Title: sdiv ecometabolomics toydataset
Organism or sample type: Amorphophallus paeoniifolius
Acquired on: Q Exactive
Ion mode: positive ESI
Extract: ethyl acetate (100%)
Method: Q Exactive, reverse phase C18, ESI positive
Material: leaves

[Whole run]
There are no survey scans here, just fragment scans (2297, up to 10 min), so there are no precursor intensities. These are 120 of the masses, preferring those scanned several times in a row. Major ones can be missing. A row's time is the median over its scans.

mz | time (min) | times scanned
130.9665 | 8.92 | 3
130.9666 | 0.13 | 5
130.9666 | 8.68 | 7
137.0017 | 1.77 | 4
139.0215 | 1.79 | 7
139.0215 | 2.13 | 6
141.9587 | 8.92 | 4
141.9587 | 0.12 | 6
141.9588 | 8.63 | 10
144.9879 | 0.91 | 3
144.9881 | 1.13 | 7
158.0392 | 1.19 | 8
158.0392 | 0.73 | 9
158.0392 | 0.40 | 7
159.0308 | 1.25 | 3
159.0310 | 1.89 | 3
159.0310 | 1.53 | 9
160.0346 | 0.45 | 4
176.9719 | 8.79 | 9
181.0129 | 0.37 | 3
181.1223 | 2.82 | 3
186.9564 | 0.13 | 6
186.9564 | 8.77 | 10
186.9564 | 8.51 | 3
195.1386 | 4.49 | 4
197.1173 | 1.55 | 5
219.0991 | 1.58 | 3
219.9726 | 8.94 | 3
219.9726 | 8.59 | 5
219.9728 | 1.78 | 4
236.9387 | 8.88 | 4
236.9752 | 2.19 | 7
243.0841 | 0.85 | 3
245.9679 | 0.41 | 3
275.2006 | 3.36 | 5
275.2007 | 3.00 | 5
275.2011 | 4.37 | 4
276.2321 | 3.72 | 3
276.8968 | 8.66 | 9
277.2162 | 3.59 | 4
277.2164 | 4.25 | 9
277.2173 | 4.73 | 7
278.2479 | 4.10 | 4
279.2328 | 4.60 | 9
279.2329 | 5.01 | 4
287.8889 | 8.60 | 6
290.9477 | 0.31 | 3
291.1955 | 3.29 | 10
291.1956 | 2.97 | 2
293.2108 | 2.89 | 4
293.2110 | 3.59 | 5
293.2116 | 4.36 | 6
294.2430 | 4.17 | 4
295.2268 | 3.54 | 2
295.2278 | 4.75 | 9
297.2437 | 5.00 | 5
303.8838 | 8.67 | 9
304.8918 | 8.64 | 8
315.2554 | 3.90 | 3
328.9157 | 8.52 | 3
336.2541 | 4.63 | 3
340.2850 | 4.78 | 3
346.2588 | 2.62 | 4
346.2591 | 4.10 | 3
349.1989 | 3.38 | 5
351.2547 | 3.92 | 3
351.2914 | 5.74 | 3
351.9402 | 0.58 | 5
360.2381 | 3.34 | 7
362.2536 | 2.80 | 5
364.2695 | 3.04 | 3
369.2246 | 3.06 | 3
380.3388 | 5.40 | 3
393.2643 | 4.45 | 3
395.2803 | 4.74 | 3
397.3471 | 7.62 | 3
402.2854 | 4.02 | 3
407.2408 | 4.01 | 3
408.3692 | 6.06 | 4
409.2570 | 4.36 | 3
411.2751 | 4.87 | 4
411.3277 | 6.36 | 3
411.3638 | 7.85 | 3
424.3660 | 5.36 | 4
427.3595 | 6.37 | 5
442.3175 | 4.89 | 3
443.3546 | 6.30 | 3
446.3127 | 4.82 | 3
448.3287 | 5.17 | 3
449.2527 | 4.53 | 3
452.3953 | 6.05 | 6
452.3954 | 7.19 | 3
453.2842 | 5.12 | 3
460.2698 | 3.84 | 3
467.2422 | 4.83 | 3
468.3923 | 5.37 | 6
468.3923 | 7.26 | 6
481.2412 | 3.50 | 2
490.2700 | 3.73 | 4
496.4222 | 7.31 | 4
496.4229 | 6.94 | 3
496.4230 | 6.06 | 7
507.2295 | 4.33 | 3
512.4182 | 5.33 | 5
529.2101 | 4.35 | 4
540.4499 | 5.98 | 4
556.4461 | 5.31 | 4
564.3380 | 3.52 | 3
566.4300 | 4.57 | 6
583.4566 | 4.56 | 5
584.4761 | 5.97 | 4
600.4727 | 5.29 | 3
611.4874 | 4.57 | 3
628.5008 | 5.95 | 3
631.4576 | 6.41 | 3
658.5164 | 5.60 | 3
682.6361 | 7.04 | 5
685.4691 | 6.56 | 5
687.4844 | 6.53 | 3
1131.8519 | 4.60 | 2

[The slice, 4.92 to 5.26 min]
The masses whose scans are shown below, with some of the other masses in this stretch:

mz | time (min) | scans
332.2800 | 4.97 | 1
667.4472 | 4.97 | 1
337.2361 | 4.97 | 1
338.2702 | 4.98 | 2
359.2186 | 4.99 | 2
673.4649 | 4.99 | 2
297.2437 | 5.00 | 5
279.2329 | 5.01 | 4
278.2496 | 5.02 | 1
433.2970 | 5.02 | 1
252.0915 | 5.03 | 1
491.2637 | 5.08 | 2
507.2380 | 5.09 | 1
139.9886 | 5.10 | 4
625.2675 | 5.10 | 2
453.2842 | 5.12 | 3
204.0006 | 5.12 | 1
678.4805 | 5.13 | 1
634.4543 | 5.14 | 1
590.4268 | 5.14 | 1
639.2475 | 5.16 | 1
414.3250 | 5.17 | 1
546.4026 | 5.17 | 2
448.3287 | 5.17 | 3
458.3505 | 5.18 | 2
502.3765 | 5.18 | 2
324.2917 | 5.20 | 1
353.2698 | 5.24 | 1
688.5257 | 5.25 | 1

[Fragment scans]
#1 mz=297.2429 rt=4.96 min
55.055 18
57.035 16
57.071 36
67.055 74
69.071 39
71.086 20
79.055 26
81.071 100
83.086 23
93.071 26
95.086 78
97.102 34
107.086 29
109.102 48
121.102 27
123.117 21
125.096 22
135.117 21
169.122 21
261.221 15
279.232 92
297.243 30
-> Ion formula C18H33O3+; adduct and structure open.
Fragment ions: 297.243: precursor; 279.232: C18H31O2+ loss of H2O; 261.221: C18H29O+ loss of 2 H2O; 169.122: C10H17O2+ loss of C8H16O; 135.117: C10H15+ loss of C8H18O3; 125.096: C8H13O+ loss of C10H20O2; 123.117: C9H15+ loss of C9H18O3; 121.102: C9H13+ loss of C9H20O3; 109.102: C8H13+ loss of C10H20O3; 107.086: C8H11+ loss of C10H22O3; 97.102: C7H13+; 95.086: C7H11+; 93.071: C7H9+; 83.086: C6H11+; 81.071: C6H9+; 79.055: C6H7+; 71.086: C5H11+; 69.071: C5H9+; 67.055: C5H7+; 57.071: C4H9+; 57.035: C3H5O+; 55.055: C4H7+

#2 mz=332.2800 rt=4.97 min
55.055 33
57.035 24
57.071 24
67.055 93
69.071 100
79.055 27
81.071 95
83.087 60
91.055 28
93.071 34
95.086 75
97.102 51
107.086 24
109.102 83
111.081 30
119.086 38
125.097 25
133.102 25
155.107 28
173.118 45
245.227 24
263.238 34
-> Tentatively the lipid FA 18:1;O2 (C18H34O4, [M+NH4]+).
Fragment ions: 173.118: C9H17O3+ loss of C9H21NO; 155.107: C9H15O2+; 133.102: C10H13+; 125.097: C8H13O+; 119.086: C9H11+; 111.081: C7H11O+; 109.102: C8H13+; 107.086: C8H11+; 97.102: C7H13+; 95.086: C7H11+; 93.071: C7H9+; 91.055: C7H7+; 83.087: C6H11+; 81.071: C6H9+; 79.055: C6H7+; 69.071: C5H9+; 67.055: C5H7+; 57.071: C4H9+; 57.035: C3H5O+; 55.055: C4H7+

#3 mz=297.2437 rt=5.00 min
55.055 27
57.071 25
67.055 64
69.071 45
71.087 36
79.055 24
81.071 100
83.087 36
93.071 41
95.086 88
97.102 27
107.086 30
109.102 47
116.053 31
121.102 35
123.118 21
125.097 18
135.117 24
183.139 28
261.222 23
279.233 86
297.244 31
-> Comes out with scan 2, and the two masses fit one molecule, C18H34O4, as [M+NH4]+ there and [M+H-H2O]+ here. The ion is then C18H33O3+.
Fragment ions: 297.244: precursor; 279.233: C18H31O2+ loss of H2O; 261.222: C18H29O+ loss of 2 H2O; 183.139: C11H19O2+ loss of C7H14O; 135.117: C10H15+ loss of C8H18O3; 125.097: C8H13O+ loss of C10H20O2; 123.118: C9H15+ loss of C9H18O3; 121.102: C9H13+ loss of C9H20O3; 109.102: C8H13+ loss of C10H20O3; 107.086: C8H11+ loss of C10H22O3; 97.102: C7H13+; 95.086: C7H11+; 93.071: C7H9+; 83.087: C6H11+; 81.071: C6H9+; 79.055: C6H7+; 71.087: C5H11+; 69.071: C5H9+; 67.055: C5H7+; 57.071: C4H9+; 55.055: C4H7+

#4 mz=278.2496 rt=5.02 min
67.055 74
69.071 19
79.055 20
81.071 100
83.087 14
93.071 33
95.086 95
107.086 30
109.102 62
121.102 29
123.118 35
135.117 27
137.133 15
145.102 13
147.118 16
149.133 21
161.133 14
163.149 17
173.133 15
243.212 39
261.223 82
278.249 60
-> Ion formula C18H32NO+; adduct and structure open. Class: Fatty Acyls.
Fragment ions: 278.249: precursor; 261.223: C18H29O+ loss of NH3; 243.212: C18H27+ loss of H2O + NH3; 163.149: C12H19+ loss of C6H13NO; 161.133: C12H17+ loss of C6H15NO; 149.133: C11H17+ loss of C7H15NO; 147.118: C11H15+ loss of C7H17NO; 145.102: C11H13+; 137.133: C10H17+ loss of C8H15NO; 135.117: C10H15+ loss of C8H17NO; 123.118: C9H15+ loss of C9H17NO; 121.102: C9H13+ loss of C9H19NO; 109.102: C8H13+ loss of C10H19NO; 107.086: C8H11+ loss of C10H21NO; 95.086: C7H11+ loss of C11H21NO; 93.071: C7H9+ loss of C11H23NO; 83.087: C6H11+ loss of C12H21NO; 81.071: C6H9+ loss of C12H23NO; 79.055: C6H7+ loss of C12H25NO; 69.071: C5H9+; 67.055: C5H7+

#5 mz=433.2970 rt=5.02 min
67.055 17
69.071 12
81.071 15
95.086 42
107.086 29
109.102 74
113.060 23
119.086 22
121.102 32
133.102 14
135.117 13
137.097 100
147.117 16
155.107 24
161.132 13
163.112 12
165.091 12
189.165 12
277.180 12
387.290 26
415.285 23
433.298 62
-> Ion formula C26H41O5+; adduct and structure open.
Fragment ions: 433.298: precursor; 415.285: C26H39O4+ loss of H2O; 387.290: C25H39O3+ loss of CH2O2; 277.180: C17H25O3+ loss of C9H16O2; 189.165: C14H21+; 165.091: C10H13O2+; 163.112: C11H15O+; 161.132: C12H17+; 155.107: C9H15O2+; 147.117: C11H15+; 137.097: C9H13O+; 135.117: C10H15+; 133.102: C10H13+; 121.102: C9H13+; 119.086: C9H11+; 113.060: C6H9O2+; 109.102: C8H13+; 107.086: C8H11+; 95.086: C7H11+; 81.071: C6H9+; 69.071: C5H9+; 67.055: C5H7+

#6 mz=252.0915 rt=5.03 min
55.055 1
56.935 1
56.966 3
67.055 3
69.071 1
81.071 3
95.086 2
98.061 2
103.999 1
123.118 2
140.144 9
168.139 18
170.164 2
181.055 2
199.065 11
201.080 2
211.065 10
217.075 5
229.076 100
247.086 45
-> Reads as metal adduct ion.

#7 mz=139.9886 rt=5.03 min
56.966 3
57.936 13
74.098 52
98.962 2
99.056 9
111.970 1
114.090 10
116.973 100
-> Reads as inorganic or metal-containing ion. This scan alone may not settle the call.

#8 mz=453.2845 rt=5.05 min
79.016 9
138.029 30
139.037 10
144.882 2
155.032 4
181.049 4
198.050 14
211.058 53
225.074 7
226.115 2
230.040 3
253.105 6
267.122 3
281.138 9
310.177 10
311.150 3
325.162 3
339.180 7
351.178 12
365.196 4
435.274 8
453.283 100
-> C23H42NaO7+; most likely C23H42O7 as [M+Na]+. No structure assigned.
Fragment ions: 453.283: precursor; 435.274: C23H40NaO6+ loss of H2O; 365.196: C18H30NaO6+ loss of C5H12O; 351.178: C17H28NaO6+ loss of C6H14O; 339.180: C16H28NaO6+ loss of C7H14O; 325.162: C15H26NaO6+ loss of C8H16O; 311.150: C14H24NaO6+ loss of C9H18O; 281.138: C13H22NaO5+ loss of C10H20O2; 267.122: C12H20NaO5+ loss of C11H22O2; 253.105: C11H18NaO5+; 225.074: C9H14NaO5+; 211.058: C8H12NaO5+; 155.032: C5H8NaO4+; 139.037: C5H8NaO3+; 79.016: C3H4NaO+

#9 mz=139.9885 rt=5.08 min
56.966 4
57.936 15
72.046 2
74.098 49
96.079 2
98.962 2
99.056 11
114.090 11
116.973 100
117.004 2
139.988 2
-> Reads as inorganic or metal-containing ion. This scan alone may not settle the call.

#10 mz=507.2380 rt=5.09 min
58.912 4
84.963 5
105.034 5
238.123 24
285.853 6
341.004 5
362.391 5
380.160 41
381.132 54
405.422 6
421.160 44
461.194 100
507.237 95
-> Ion formula probably C28H36NaO7+. This ion alone may not settle the call.
Fragment ions: 507.237: precursor; 461.194: C26H30NaO6+ loss of C2H6O; 421.160: C23H26NaO6+ loss of C5H10O; 105.034: C7H5O+

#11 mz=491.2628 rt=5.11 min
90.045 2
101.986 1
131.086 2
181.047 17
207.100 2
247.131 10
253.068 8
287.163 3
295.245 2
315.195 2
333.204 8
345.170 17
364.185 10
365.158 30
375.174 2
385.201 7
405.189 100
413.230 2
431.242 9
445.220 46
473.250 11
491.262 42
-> Precursor loses C2H6O to 445.220. Formula candidates: C22H39N2O10+ 0.27; C25H40NaO8+ 0.09. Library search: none.

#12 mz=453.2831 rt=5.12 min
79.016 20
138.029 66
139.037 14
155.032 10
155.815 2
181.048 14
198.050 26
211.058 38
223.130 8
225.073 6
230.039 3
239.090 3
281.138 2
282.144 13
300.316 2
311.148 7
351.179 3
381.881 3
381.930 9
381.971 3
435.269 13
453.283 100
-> C23H42NaO7+; most likely C23H42O7 as [M+Na]+. No structure assigned.
Fragment ions: 453.283: precursor; 435.269: C23H40NaO6+ loss of H2O; 351.179: C17H28NaO6+ loss of C6H14O; 311.148: C14H24NaO6+ loss of C9H18O; 225.073: C9H14NaO5+; 223.130: C11H20NaO3+; 211.058: C8H12NaO5+; 181.048: C7H10NaO4+; 155.032: C5H8NaO4+; 139.037: C5H8NaO3+; 79.016: C3H4NaO+

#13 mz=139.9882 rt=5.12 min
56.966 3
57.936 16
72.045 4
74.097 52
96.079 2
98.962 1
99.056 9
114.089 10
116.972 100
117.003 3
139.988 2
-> Reads as inorganic or metal-containing ion. This scan alone may not settle the call.

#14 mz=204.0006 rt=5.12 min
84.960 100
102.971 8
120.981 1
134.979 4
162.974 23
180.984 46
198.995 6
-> Reads as inorganic or metal-containing ion.

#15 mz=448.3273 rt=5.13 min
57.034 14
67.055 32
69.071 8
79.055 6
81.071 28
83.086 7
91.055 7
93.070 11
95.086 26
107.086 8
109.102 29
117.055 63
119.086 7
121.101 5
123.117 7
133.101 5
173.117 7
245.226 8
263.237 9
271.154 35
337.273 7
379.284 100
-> Elutes with scan 8, and the two masses fit one molecule, C23H42O7, as [M+Na]+ there and [M+NH4]+ here. That would make the ion C23H46NO7+.
Fragment ions: 337.273: C21H37O3+; 245.226: C18H29+; 173.117: C9H17O3+; 133.101: C10H13+; 123.117: C9H15+; 121.101: C9H13+; 119.086: C9H11+; 117.055: C5H9O3+; 109.102: C8H13+; 107.086: C8H11+; 95.086: C7H11+; 93.070: C7H9+; 91.055: C7H7+; 83.086: C6H11+; 81.071: C6H9+; 79.055: C6H7+; 69.071: C5H9+; 67.055: C5H7+; 57.034: C3H5O+

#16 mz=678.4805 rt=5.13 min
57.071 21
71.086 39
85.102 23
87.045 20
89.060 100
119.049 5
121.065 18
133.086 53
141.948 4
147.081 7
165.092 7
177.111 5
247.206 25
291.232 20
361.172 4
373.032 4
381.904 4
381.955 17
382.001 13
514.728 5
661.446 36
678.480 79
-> C35H68NO11+; most likely C35H64O11 as [M+NH4]+. No structure assigned.
Possible structures for C35H64O11 [M+NH4]+ (probability): CCCCCCCCCc1ccc(OCCOCCOCCOCCOCCOCCOCCOCCOCCOCCO)cc1 (0.29); CCCCCCC(C)(C)c1ccc(OCCOCCOCCOCCOCCOCCOCCOCCOCCOCCO)cc1 (0.14); CC(C)C(C)CC(C)(C)c1ccc(OCCOCCOCCOCCOCCOCCOCCOCCOCCOCCO)cc1 (0.06); CC(C)CCCCCCc1ccc(OCCOCCOCCOCCOCCOCCOCCOCCOCCOCCO)cc1 (0.03); other (0.48)
Fragment ions: 678.480: precursor; 361.172: C13H29O11+; 291.232: C19H31O2+; 247.206: C17H27O+; 177.111: C8H17O4+; 165.092: C10H13O2+; 147.081: C10H11O+; 133.086: C6H13O3+; 121.065: C8H9O+; 119.049: C8H7O+; 89.060: C4H9O2+; 87.045: C4H7O2+; 85.102: C6H13+; 71.086: C5H11+; 57.071: C4H9+

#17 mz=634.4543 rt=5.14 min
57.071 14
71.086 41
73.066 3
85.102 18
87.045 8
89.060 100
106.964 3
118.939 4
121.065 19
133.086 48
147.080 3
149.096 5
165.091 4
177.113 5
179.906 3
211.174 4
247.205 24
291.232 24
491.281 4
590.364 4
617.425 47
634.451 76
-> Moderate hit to Nonoxynol-9, CCCCCCCCCc1ccc(OCCOCCOCCOCCOCCOCCOCCOCCOCCO)cc1; C33H60O10 as [M+NH4]+. The formula is firmer than the structure. Belongs to Benzenoids / Phenol ethers.
Fragment ions: 634.451: precursor; 617.425: C33H61O10+ loss of NH3; 291.232: C19H31O2+; 247.205: C17H27O+; 177.113: C8H17O4+; 165.091: C10H13O2+; 149.096: C10H13O+; 147.080: C10H11O+; 133.086: C6H13O3+; 121.065: C8H9O+; 89.060: C4H9O2+; 87.045: C4H7O2+; 85.102: C6H13+; 71.086: C5H11+; 57.071: C4H9+

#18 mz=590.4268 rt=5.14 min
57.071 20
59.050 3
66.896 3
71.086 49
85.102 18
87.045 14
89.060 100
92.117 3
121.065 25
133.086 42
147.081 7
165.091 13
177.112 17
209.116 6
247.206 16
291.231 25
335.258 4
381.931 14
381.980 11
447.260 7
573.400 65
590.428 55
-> Tentatively CCCCCCCCCc1ccc(OCCOCCOCCOCCOCCOCCOCCOCCO)cc1 or a related isomer (C31H56O9, [M+NH4]+). Class: Phenol ethers.
Possible structures for C31H56O9 [M+NH4]+ (probability): CCCCCCCCCc1ccc(OCCOCCOCCOCCOCCOCCOCCOCCO)cc1 (0.42); CCCCCCC(C)(C)c1ccc(OCCOCCOCCOCCOCCOCCOCCOCCO)cc1 (0.07); CCC(C)CCC(CC)c1ccc(OCCOCCOCCOCCOCCOCCOCCOCCO)cc1 (0.03); other (0.48)
Fragment ions: 590.428: precursor; 573.400: C31H57O9+ loss of NH3; 447.260: C22H39O9+ loss of C9H21N; 291.231: C19H31O2+; 247.206: C17H27O+; 209.116: C12H17O3+; 165.091: C10H13O2+; 147.081: C10H11O+; 121.065: C8H9O+; 87.045: C4H7O2+; 85.102: C6H13+; 71.086: C5H11+; 57.071: C4H9+

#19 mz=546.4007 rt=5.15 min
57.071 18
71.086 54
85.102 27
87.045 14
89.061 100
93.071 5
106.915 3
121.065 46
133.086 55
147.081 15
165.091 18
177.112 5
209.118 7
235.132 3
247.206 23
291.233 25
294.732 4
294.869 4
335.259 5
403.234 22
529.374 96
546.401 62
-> [M+NH4]+ of C29H52O8; best candidate, uncertain: CCCCCCCCCc1ccc(OCCOCCOCCOCCOCCOCCOCCO)cc1. Class: Phenol ethers.
Possible structures for C29H52O8 [M+NH4]+ (probability): CCCCCCCCCc1ccc(OCCOCCOCCOCCOCCOCCOCCO)cc1 (0.56); CCCCCCC(C)(C)c1ccc(OCCOCCOCCOCCOCCOCCOCCO)cc1 (0.09); CCC(C)CCC(CC)c1ccc(OCCOCCOCCOCCOCCOCCOCCO)cc1 (0.04); other (0.31)
Fragment ions: 546.401: precursor; 529.374: C29H53O8+ loss of NH3; 403.234: C20H35O8+ loss of C9H21N; 291.233: C19H31O2+; 247.206: C17H27O+; 209.118: C12H17O3+; 165.091: C10H13O2+; 147.081: C10H11O+; 121.065: C8H9O+; 93.071: C7H9+; 87.045: C4H7O2+; 85.102: C6H13+; 71.086: C5H11+; 57.071: C4H9+

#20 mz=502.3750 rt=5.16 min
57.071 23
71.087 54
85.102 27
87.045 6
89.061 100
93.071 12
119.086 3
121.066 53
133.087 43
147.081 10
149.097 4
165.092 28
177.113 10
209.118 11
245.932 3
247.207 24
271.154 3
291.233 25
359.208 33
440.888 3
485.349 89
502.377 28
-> C27H52NO7+; most likely C27H48O7 as [M+NH4]+. No structure assigned. Class: Benzene and substituted derivatives.
Possible structures for C27H48O7 [M+NH4]+ (probability): CCCCCCC(C)(C)c1ccc(OCCOCCOCCOCCOCCOCCO)cc1 (0.21); CCCCCCCCCc1ccc(OCCOCCOCCOCCOCCOCCO)cc1 (0.14); other (0.65)
Fragment ions: 502.377: precursor; 485.349: C27H49O7+ loss of NH3; 359.208: C18H31O7+ loss of C9H21N; 247.207: C17H27O+; 209.118: C12H17O3+; 165.092: C10H13O2+; 147.081: C10H11O+; 121.066: C8H9O+; 93.071: C7H9+; 87.045: C4H7O2+; 85.102: C6H13+; 71.087: C5H11+; 57.071: C4H9+

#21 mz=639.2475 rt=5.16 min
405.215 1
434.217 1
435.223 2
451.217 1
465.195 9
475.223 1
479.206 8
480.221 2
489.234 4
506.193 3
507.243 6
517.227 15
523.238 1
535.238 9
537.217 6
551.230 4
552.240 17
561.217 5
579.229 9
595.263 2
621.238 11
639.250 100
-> C35H35N4O8+; most likely C35H34N4O8 as [M+H]+. No structure assigned. Class: Tetrapyrroles and derivatives.
Fragment ions: 639.250: precursor; 621.238: C35H33N4O7+ loss of H2O; 595.263: C34H35N4O6+ loss of CO2; 579.229: C33H31N4O6+ loss of C2H4O2; 561.217: C33H29N4O5+ loss of C2H6O3; 551.230: C32H31N4O5+ loss of C3H4O3; 537.217: C31H29N4O5+ loss of C4H6O3; 480.221: C31H30NO4+ loss of C4H5N3O4

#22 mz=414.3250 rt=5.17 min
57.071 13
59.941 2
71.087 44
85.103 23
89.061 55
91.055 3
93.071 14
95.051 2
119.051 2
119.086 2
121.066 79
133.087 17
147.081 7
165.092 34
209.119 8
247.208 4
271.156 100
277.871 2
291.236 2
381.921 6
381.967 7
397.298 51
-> C23H44NO5+; most likely C23H40O5 as [M+NH4]+. No structure assigned.
Fragment ions: 397.298: C23H41O5+ loss of NH3; 271.156: C14H23O5+ loss of C9H21N; 209.119: C12H17O3+; 165.092: C10H13O2+; 147.081: C10H11O+; 121.066: C8H9O+; 93.071: C7H9+; 85.103: C6H13+; 71.087: C5H11+; 57.071: C4H9+

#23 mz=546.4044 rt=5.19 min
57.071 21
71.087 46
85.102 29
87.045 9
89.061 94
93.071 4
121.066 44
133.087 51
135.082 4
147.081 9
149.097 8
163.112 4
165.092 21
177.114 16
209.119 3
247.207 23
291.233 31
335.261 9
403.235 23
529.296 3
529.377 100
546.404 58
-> [M+NH4]+ of C29H52O8; best candidate, uncertain: CCCCCCCCCc1ccc(OCCOCCOCCOCCOCCOCCOCCO)cc1.
Possible structures for C29H52O8 [M+NH4]+ (probability): CCCCCCCCCc1ccc(OCCOCCOCCOCCOCCOCCOCCO)cc1 (0.56); CCCCCCC(C)(C)c1ccc(OCCOCCOCCOCCOCCOCCOCCO)cc1 (0.09); CCC(C)CCC(CC)c1ccc(OCCOCCOCCOCCOCCOCCOCCO)cc1 (0.04); other (0.31)
Fragment ions: 546.404: precursor; 529.377: C29H53O8+ loss of NH3; 403.235: C20H35O8+ loss of C9H21N; 291.233: C19H31O2+; 247.207: C17H27O+; 165.092: C10H13O2+; 149.097: C10H13O+; 147.081: C10H11O+; 121.066: C8H9O+; 93.071: C7H9+; 87.045: C4H7O2+; 85.102: C6H13+; 71.087: C5H11+; 57.071: C4H9+

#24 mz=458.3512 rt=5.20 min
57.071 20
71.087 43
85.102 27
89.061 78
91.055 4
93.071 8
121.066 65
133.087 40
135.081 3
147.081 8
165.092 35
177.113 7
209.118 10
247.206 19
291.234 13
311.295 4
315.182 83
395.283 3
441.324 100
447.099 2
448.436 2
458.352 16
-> Tentatively CCCCCCC(C)(C)c1ccc(OCCOCCOCCOCCOCCO)cc1 or a related isomer (C25H44O6, [M+NH4]+). Class: Benzene and substituted derivatives.
Possible structures for C25H44O6 [M+NH4]+ (probability): CCCCCCC(C)(C)c1ccc(OCCOCCOCCOCCOCCO)cc1 (0.40); CCCCCCCCCc1ccc(OCCOCCOCCOCCOCCO)cc1 (0.12); CCC(C)CCC(CC)c1ccc(OCCOCCOCCOCCOCCO)cc1 (0.03); other (0.45)
Fragment ions: 458.352: precursor; 441.324: C25H45O6+ loss of NH3; 315.182: C16H27O6+ loss of C9H21N; 247.206: C17H27O+; 209.118: C12H17O3+; 165.092: C10H13O2+; 147.081: C10H11O+; 121.066: C8H9O+; 93.071: C7H9+; 85.102: C6H13+; 71.087: C5H11+; 57.071: C4H9+

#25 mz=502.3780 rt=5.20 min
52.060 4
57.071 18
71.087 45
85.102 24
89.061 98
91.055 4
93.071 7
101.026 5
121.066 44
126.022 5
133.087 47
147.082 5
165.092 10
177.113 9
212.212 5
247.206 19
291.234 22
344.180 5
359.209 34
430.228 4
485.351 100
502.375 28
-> C27H52NO7+; most likely C27H48O7 as [M+NH4]+. No structure assigned. Class: Benzene and substituted derivatives.
Possible structures for C27H48O7 [M+NH4]+ (probability): CCCCCCC(C)(C)c1ccc(OCCOCCOCCOCCOCCOCCO)cc1 (0.21); CCCCCCCCCc1ccc(OCCOCCOCCOCCOCCOCCO)cc1 (0.14); other (0.65)
Fragment ions: 502.375: precursor; 485.351: C27H49O7+ loss of NH3; 359.209: C18H31O7+ loss of C9H21N; 247.206: C17H27O+; 165.092: C10H13O2+; 147.082: C10H11O+; 121.066: C8H9O+; 93.071: C7H9+; 91.055: C7H7+; 85.102: C6H13+; 71.087: C5H11+; 57.071: C4H9+

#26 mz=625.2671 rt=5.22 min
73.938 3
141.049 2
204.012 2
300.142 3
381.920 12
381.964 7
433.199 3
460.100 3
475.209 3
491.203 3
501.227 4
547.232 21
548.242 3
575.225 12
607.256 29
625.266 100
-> Ion formula probably C35H37N4O7+.
Fragment ions: 625.266: precursor; 607.256: C35H35N4O6+ loss of H2O; 547.232: C33H31N4O4+ loss of C2H6O3; 475.209: C29H31O6+ loss of C6H6N4O

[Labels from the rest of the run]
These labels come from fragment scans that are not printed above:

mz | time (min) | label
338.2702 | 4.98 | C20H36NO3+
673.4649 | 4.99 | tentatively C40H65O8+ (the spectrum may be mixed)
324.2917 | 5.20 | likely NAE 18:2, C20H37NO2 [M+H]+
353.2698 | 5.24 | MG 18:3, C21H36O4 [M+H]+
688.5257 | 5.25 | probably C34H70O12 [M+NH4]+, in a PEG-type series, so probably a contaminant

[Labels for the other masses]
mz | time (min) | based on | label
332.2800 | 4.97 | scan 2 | tentatively FA 18:1;O2, C18H34O4 [M+NH4]+
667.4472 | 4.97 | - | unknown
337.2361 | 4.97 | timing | probably [M+Na]+ of the molecule that gives 332.2800 (tentatively FA 18:1;O2)
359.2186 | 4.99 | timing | probably [M+2Na-H]+ of the molecule that gives 332.2800 (tentatively FA 18:1;O2)
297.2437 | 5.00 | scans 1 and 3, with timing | probably [M+H-H2O]+ of the molecule that gives 332.2800 (tentatively FA 18:1;O2)
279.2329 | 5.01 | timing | probably [M+H-2H2O]+ of the molecule that gives 332.2800 (tentatively FA 18:1;O2)
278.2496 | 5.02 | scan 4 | C18H32NO+
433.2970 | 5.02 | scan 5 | C26H41O5+
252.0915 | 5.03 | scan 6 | probably a metal adduct ion
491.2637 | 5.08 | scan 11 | unknown
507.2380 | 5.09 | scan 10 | tentatively C28H36NaO7+
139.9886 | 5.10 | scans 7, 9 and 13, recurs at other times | probably an inorganic or metal-containing ion (perhaps background, or a peak's tail)
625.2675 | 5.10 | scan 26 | tentatively C35H37N4O7+
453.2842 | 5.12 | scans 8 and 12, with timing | probably [M+Na]+ of the molecule that gives 448.3287 (C23H42O7)
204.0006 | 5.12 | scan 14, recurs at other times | probably an inorganic or metal-containing ion (perhaps background, or a peak's tail)
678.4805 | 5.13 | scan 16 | probably C35H64O11 [M+NH4]+, in a PEG-type series, so probably a contaminant
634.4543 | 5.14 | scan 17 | tentatively Nonoxynol-9 or an isomer, C33H60O10 [M+NH4]+, usually a lab contaminant
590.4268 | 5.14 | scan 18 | tentatively CCCCCCCCCc1ccc(OCCOCCOCCOCCOCCOCCOCCOCCO)cc1 or an isomer, C31H56O9 [M+NH4]+, usually a lab contaminant
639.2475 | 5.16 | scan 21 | probably C35H34N4O8 [M+H]+
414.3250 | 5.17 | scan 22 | probably C23H40O5 [M+NH4]+, in a PEG-type series, so probably a contaminant
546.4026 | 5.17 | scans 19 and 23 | tentatively CCCCCCCCCc1ccc(OCCOCCOCCOCCOCCOCCOCCO)cc1, C29H52O8 [M+NH4]+, usually a lab contaminant
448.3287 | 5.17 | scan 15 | probably C23H42O7 [M+NH4]+
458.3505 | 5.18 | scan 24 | tentatively CCCCCCC(C)(C)c1ccc(OCCOCCOCCOCCOCCO)cc1 or an isomer, C25H44O6 [M+NH4]+, usually a lab contaminant
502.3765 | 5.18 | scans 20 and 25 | probably C27H48O7 [M+NH4]+, in a PEG-type series, so probably a contaminant

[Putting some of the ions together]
- At 4.97 min, 5 masses probably come from one molecule, tentatively FA 18:1;O2 (C18H34O4): 332.2800 [M+NH4]+, 337.2361 [M+Na]+, 297.2437 [M+H-H2O]+, 279.2329 [M+H-2H2O]+ and 359.2186 [M+2Na-H]+.
- At 5.17 min, 2 masses probably come from one molecule, C23H42O7: 448.3287 [M+NH4]+ and 453.2842 [M+Na]+.